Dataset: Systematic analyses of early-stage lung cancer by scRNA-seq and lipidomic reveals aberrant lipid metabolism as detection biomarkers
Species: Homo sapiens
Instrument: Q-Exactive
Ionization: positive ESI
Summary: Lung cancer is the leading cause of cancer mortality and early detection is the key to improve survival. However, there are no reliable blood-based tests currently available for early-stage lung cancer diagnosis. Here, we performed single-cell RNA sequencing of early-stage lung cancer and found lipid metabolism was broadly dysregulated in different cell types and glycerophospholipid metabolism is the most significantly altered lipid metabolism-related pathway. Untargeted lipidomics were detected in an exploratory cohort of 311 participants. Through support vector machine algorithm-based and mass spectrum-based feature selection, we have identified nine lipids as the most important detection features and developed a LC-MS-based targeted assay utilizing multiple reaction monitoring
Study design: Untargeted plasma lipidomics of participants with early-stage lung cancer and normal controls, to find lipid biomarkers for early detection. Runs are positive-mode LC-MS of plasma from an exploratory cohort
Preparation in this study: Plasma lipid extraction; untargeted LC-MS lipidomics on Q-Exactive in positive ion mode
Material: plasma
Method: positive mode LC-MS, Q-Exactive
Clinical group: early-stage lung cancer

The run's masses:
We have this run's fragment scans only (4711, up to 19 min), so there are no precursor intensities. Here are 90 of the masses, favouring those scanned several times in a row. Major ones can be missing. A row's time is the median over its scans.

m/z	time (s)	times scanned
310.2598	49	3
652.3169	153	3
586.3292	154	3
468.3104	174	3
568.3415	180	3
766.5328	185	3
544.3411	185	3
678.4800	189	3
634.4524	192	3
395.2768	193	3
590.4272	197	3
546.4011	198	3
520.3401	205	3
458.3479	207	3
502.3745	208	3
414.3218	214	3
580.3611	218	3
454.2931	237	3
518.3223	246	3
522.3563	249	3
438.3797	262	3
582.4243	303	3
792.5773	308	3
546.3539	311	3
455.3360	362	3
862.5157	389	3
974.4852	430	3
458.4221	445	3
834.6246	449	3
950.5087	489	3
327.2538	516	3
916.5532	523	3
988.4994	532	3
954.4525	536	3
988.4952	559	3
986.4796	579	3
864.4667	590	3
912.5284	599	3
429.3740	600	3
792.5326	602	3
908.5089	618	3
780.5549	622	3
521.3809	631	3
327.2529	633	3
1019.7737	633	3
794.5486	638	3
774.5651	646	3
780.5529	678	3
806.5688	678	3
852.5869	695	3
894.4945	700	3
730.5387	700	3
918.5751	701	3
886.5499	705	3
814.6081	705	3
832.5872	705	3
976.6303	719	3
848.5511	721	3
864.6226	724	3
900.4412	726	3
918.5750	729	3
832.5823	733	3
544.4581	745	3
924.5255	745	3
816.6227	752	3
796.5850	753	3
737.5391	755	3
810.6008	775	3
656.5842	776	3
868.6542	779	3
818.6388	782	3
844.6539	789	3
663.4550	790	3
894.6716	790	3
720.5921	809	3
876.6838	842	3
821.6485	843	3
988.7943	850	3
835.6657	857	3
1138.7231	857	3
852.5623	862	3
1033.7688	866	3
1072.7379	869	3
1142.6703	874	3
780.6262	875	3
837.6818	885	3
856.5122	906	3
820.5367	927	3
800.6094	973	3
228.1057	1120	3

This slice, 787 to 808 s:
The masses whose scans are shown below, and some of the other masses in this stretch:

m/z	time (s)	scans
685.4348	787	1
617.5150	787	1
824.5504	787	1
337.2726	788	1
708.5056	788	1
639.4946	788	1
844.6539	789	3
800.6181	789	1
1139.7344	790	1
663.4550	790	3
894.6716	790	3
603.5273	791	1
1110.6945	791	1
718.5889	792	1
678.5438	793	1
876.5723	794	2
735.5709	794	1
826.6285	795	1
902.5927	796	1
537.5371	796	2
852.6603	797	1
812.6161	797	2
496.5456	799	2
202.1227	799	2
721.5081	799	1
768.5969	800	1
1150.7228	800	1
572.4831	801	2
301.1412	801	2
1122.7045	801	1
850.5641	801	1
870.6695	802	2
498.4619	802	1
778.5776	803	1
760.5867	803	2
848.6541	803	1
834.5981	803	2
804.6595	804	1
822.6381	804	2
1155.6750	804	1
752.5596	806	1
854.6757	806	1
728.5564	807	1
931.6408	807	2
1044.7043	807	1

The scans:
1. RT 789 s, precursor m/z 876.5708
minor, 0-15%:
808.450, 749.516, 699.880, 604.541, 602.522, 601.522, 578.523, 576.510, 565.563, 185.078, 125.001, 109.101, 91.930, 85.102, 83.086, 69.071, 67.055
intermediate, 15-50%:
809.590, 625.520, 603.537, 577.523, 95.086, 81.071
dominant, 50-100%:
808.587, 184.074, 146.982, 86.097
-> Low-mass fragments fit 95.086 C7H11+, 86.097 C5H12N+, 83.086 C6H11+, 81.071 C6H9+, 67.055 C5H7+.

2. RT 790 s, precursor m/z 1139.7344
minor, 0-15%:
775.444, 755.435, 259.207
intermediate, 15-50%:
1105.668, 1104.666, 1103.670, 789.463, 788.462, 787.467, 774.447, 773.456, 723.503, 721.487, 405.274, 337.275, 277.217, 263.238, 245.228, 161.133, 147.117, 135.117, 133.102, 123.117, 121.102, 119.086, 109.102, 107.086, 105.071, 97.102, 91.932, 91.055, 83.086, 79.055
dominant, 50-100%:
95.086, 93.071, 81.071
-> Low-mass fragments fit 147.117 C11H15+, 135.117 C10H15+, 123.117 C9H15+, 121.102 C9H13+, 119.086 C9H11+, 109.102 C8H13+, 107.086 C8H11+, 105.071 C8H9+, 97.102 C7H13+, 95.086 C7H11+, 93.071 C7H9+, 91.055 C7H7+, 83.086 C6H11+, 81.071 C6H9+, 79.055 C6H7+.

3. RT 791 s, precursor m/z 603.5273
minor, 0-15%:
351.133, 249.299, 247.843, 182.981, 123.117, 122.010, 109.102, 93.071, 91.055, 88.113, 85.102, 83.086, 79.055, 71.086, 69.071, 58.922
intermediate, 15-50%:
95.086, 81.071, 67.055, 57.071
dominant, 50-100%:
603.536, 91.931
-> Low-mass fragments fit 109.102 C8H13+, 95.086 C7H11+, 93.071 C7H9+, 91.055 C7H7+, 88.113 C5H14N+, 85.102 C6H13+, 83.086 C6H11+, 81.071 C6H9+, 79.055 C6H7+, 71.086 C5H11+, 69.071 C5H9+, 67.055 C5H7+, 57.071 C4H9+.

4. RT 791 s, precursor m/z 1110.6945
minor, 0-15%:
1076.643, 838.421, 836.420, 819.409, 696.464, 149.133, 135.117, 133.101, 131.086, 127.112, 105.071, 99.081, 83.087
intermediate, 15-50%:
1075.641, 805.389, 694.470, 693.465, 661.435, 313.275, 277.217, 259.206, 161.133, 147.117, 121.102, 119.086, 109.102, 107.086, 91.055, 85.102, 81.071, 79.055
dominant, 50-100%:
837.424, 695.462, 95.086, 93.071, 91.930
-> Low-mass fragments fit 147.117 C11H15+, 135.117 C10H15+, 131.086 C10H11+, 121.102 C9H13+, 119.086 C9H11+, 109.102 C8H13+, 107.086 C8H11+, 105.071 C8H9+, 95.086 C7H11+, 93.071 C7H9+, 91.055 C7H7+, 85.102 C6H13+, 83.087 C6H11+, 81.071 C6H9+, 79.055 C6H7+.

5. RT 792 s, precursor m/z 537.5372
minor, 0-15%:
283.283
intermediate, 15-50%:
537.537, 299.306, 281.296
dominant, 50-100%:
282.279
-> [M+H]+ of C34H68N2O2; a weak lead is N-[2-(hexadecanoylamino)ethyl]hexadecanamide, CCCCCCCCCCCCCCCC(=O)NCCNC(=O)CCCCCCCCCCCCCCC or something close to it.
Fragment ions: 281.296 C18H37N2+ | 282.279 C18H36NO+ | 299.306 C18H39N2O+ | 537.537 C34H69N2O2+ (precursor)

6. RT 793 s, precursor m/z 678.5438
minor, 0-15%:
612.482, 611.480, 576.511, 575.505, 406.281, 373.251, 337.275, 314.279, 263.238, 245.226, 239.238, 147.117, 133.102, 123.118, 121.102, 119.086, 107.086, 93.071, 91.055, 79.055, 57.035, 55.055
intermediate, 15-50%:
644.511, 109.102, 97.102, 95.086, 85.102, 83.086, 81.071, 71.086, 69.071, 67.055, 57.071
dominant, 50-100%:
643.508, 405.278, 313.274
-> Tentative formulas, best first: C37H77NO7P+, score 0.42. Precursor loses H2O + NH3 to 643.508. Low-mass fragments fit 123.118 C9H15+, 121.102 C9H13+, 109.102 C8H13+, 97.102 C7H13+, 95.086 C7H11+, 93.071 C7H9+, 85.102 C6H13+, 83.086 C6H11+, 81.071 C6H9+, 71.086 C5H11+, 69.071 C5H9+, 67.055 C5H7+, 57.071 C4H9+, 57.035 C3H5O+, 55.055 C4H7+.

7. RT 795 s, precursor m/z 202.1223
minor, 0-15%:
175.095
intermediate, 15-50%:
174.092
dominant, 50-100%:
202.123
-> [M+H]+ of C13H15NO; best candidate, uncertain: 6-ethoxy-2,4-dimethylquinoline, CCOc1ccc2nc(C)cc(C)c2c1.
Structure candidates for C13H15NO [M+H]+, most likely first: 6-ethoxy-2,4-dimethylquinoline, CCOc1ccc2nc(C)cc(C)c2c1 66% | not listed 34%
Fragment ions: 174.092 C11H12NO+ (C2H4 lost) | 202.123 C13H16NO+ (precursor)

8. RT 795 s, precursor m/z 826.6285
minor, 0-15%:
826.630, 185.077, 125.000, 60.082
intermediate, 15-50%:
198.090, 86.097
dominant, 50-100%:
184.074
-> Ion formula probably C47H89NO8P+. Class: Glycerophospholipids.
Fragment ions: 60.082 C3H10N+ | 86.097 C5H12N+ | 125.000 C2H6O4P+ | 184.074 C5H15NO4P+ | 198.090 C6H17NO4P+ | 826.630 C47H89NO8P+ (precursor)

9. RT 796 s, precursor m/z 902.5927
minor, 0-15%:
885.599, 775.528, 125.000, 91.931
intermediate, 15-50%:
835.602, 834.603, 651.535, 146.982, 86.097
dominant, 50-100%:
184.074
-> Ion formula probably C49H86NNaO10P+. This ion alone may not settle the call.
Fragment ions: 86.097 C5H12N+ | 146.982 C2H5NaO4P+

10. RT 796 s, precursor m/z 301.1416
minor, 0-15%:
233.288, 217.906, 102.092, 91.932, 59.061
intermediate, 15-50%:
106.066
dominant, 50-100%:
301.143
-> Low-mass fragments fit 106.066 C7H8N+, 59.061 C2H7N2+.

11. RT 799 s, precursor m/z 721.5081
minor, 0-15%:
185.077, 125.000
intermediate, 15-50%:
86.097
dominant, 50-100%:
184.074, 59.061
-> Low-mass fragments fit 86.097 C5H12N+, 59.061 C2H7N2+.

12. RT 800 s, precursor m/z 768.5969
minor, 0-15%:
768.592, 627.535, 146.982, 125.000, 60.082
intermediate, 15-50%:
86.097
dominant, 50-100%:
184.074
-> Ion formula probably C44H83NO7P+. Class: Glycerophospholipids.
Fragment ions: 60.082 C3H10N+ | 86.097 C5H12N+ | 125.000 C2H6O4P+ | 184.074 C5H15NO4P+ | 768.592 C44H83NO7P+ (precursor)

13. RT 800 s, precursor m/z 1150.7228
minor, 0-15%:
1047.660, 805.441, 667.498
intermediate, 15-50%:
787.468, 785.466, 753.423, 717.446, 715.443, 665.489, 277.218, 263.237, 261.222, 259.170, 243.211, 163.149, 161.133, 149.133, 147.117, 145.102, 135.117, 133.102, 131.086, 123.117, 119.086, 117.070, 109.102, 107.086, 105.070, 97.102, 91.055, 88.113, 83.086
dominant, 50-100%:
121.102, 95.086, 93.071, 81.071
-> Low-mass fragments fit 163.149 C12H19+, 161.133 C12H17+, 149.133 C11H17+, 135.117 C10H15+, 133.102 C10H13+, 131.086 C10H11+, 121.102 C9H13+, 119.086 C9H11+, 117.070 C9H9+, 109.102 C8H13+, 107.086 C8H11+, 105.070 C8H9+, 97.102 C7H13+, 95.086 C7H11+, 93.071 C7H9+, 91.055 C7H7+, 88.113 C5H14N+, 83.086 C6H11+, 81.071 C6H9+.

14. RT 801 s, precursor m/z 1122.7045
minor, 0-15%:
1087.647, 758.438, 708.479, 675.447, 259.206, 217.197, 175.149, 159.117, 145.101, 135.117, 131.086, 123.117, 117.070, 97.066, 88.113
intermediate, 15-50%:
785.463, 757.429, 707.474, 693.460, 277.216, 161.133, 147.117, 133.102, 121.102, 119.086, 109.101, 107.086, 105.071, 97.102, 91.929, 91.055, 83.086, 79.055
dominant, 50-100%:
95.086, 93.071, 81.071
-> Low-mass fragments fit 161.133 C12H17+, 131.086 C10H11+, 123.117 C9H15+, 121.102 C9H13+, 119.086 C9H11+, 117.070 C9H9+, 107.086 C8H11+, 105.071 C8H9+, 97.102 C7H13+, 95.086 C7H11+, 93.071 C7H9+, 91.055 C7H7+, 88.113 C5H14N+, 83.086 C6H11+, 81.071 C6H9+, 79.055 C6H7+.

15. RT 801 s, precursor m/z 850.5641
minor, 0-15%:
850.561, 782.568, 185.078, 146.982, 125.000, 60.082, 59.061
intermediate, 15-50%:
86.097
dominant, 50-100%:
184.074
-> Low-mass fragments fit 86.097 C5H12N+, 59.061 C2H7N2+.

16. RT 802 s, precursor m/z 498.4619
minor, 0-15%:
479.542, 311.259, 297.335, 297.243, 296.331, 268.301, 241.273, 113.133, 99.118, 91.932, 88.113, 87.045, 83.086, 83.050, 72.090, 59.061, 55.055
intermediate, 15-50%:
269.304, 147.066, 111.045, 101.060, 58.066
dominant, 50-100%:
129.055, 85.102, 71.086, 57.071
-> Ion formula probably C31H61O4+. What was isolated is the M+1 isotope of that ion.

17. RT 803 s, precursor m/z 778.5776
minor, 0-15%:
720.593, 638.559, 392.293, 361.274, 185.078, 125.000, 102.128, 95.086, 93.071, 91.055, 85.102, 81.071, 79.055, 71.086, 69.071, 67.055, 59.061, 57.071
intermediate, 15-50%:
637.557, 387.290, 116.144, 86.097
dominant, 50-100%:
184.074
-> Ion formula probably C45H81NO7P+. This scan alone may not settle the call.
Fragment ions: 57.071 C4H9+ | 67.055 C5H7+ | 69.071 C5H9+ | 71.086 C5H11+ | 79.055 C6H7+ | 81.071 C6H9+ | 85.102 C6H13+ | 86.097 C5H12N+ | 91.055 C7H7+ | 93.071 C7H9+ | 95.086 C7H11+ | 102.128 C6H16N+ | 116.144 C7H18N+ | 125.000 C2H6O4P+ | 184.074 C5H15NO4P+ | 361.274 C23H37O3+ | 387.290 C25H39O3+ | 392.293 C20H43NO4P+

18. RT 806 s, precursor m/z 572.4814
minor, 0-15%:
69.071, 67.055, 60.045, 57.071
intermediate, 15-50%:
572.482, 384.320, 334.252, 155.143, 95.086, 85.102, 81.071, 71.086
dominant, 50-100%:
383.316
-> Ion formula probably C35H67KNO2+. This ion alone may not settle the call.
Fragment ions: 57.071 C4H9+ | 60.045 C2H6NO+ | 67.055 C5H7+ | 69.071 C5H9+ | 71.086 C5H11+ | 81.071 C6H9+ | 85.102 C6H13+ | 95.086 C7H11+ | 155.143 C10H19O+ | 334.252 C19H37KNO+ | 572.482 C35H67KNO2+ (precursor)

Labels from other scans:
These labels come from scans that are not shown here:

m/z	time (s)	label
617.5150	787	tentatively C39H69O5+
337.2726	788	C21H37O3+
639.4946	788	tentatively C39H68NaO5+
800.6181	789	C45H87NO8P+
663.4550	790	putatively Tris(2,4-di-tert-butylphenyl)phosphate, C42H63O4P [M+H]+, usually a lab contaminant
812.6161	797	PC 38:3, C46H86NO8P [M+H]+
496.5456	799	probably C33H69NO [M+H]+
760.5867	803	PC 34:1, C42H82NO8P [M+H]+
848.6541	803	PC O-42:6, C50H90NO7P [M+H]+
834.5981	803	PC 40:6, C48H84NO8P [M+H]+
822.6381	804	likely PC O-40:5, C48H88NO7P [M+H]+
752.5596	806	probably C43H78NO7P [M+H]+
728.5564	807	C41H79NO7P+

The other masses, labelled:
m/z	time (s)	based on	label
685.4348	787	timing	probably [M+Na]+ of the molecule that gives 663.4550 (putatively Tris(2,4-di-tert-butylphenyl)phosphate), usually a lab contaminant
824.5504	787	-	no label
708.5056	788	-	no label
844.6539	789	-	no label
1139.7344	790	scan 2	no label
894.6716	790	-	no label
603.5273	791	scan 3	no label
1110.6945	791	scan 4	no label
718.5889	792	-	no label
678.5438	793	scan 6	no label
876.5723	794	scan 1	no label
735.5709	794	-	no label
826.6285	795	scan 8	tentatively C47H89NO8P+
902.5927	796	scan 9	tentatively C49H86NNaO10P+
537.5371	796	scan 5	tentatively N-[2-(hexadecanoylamino)ethyl]hexadecanamide or an isomer, C34H68N2O2 [M+H]+, usually a lab contaminant
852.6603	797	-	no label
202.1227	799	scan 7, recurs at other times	tentatively 6-ethoxy-2,4-dimethylquinoline, C13H15NO [M+H]+ (perhaps background, or a peak's tail)
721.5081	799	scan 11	no label
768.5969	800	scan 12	tentatively C44H83NO7P+
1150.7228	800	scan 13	no label
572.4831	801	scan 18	tentatively C35H67KNO2+
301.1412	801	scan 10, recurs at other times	no label (perhaps background, or a peak's tail)
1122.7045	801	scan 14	no label
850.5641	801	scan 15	no label
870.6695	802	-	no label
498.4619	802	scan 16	perhaps an isotope peak of C31H61O4+
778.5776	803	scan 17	tentatively C45H81NO7P+
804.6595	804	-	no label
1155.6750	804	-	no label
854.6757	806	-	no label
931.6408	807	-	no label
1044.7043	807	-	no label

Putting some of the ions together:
- At 790 s, 2 masses probably come from one molecule, putatively Tris(2,4-di-tert-butylphenyl)phosphate (C42H63O4P), usually a lab contaminant: 663.4550 [M+H]+ and 685.4348 [M+Na]+.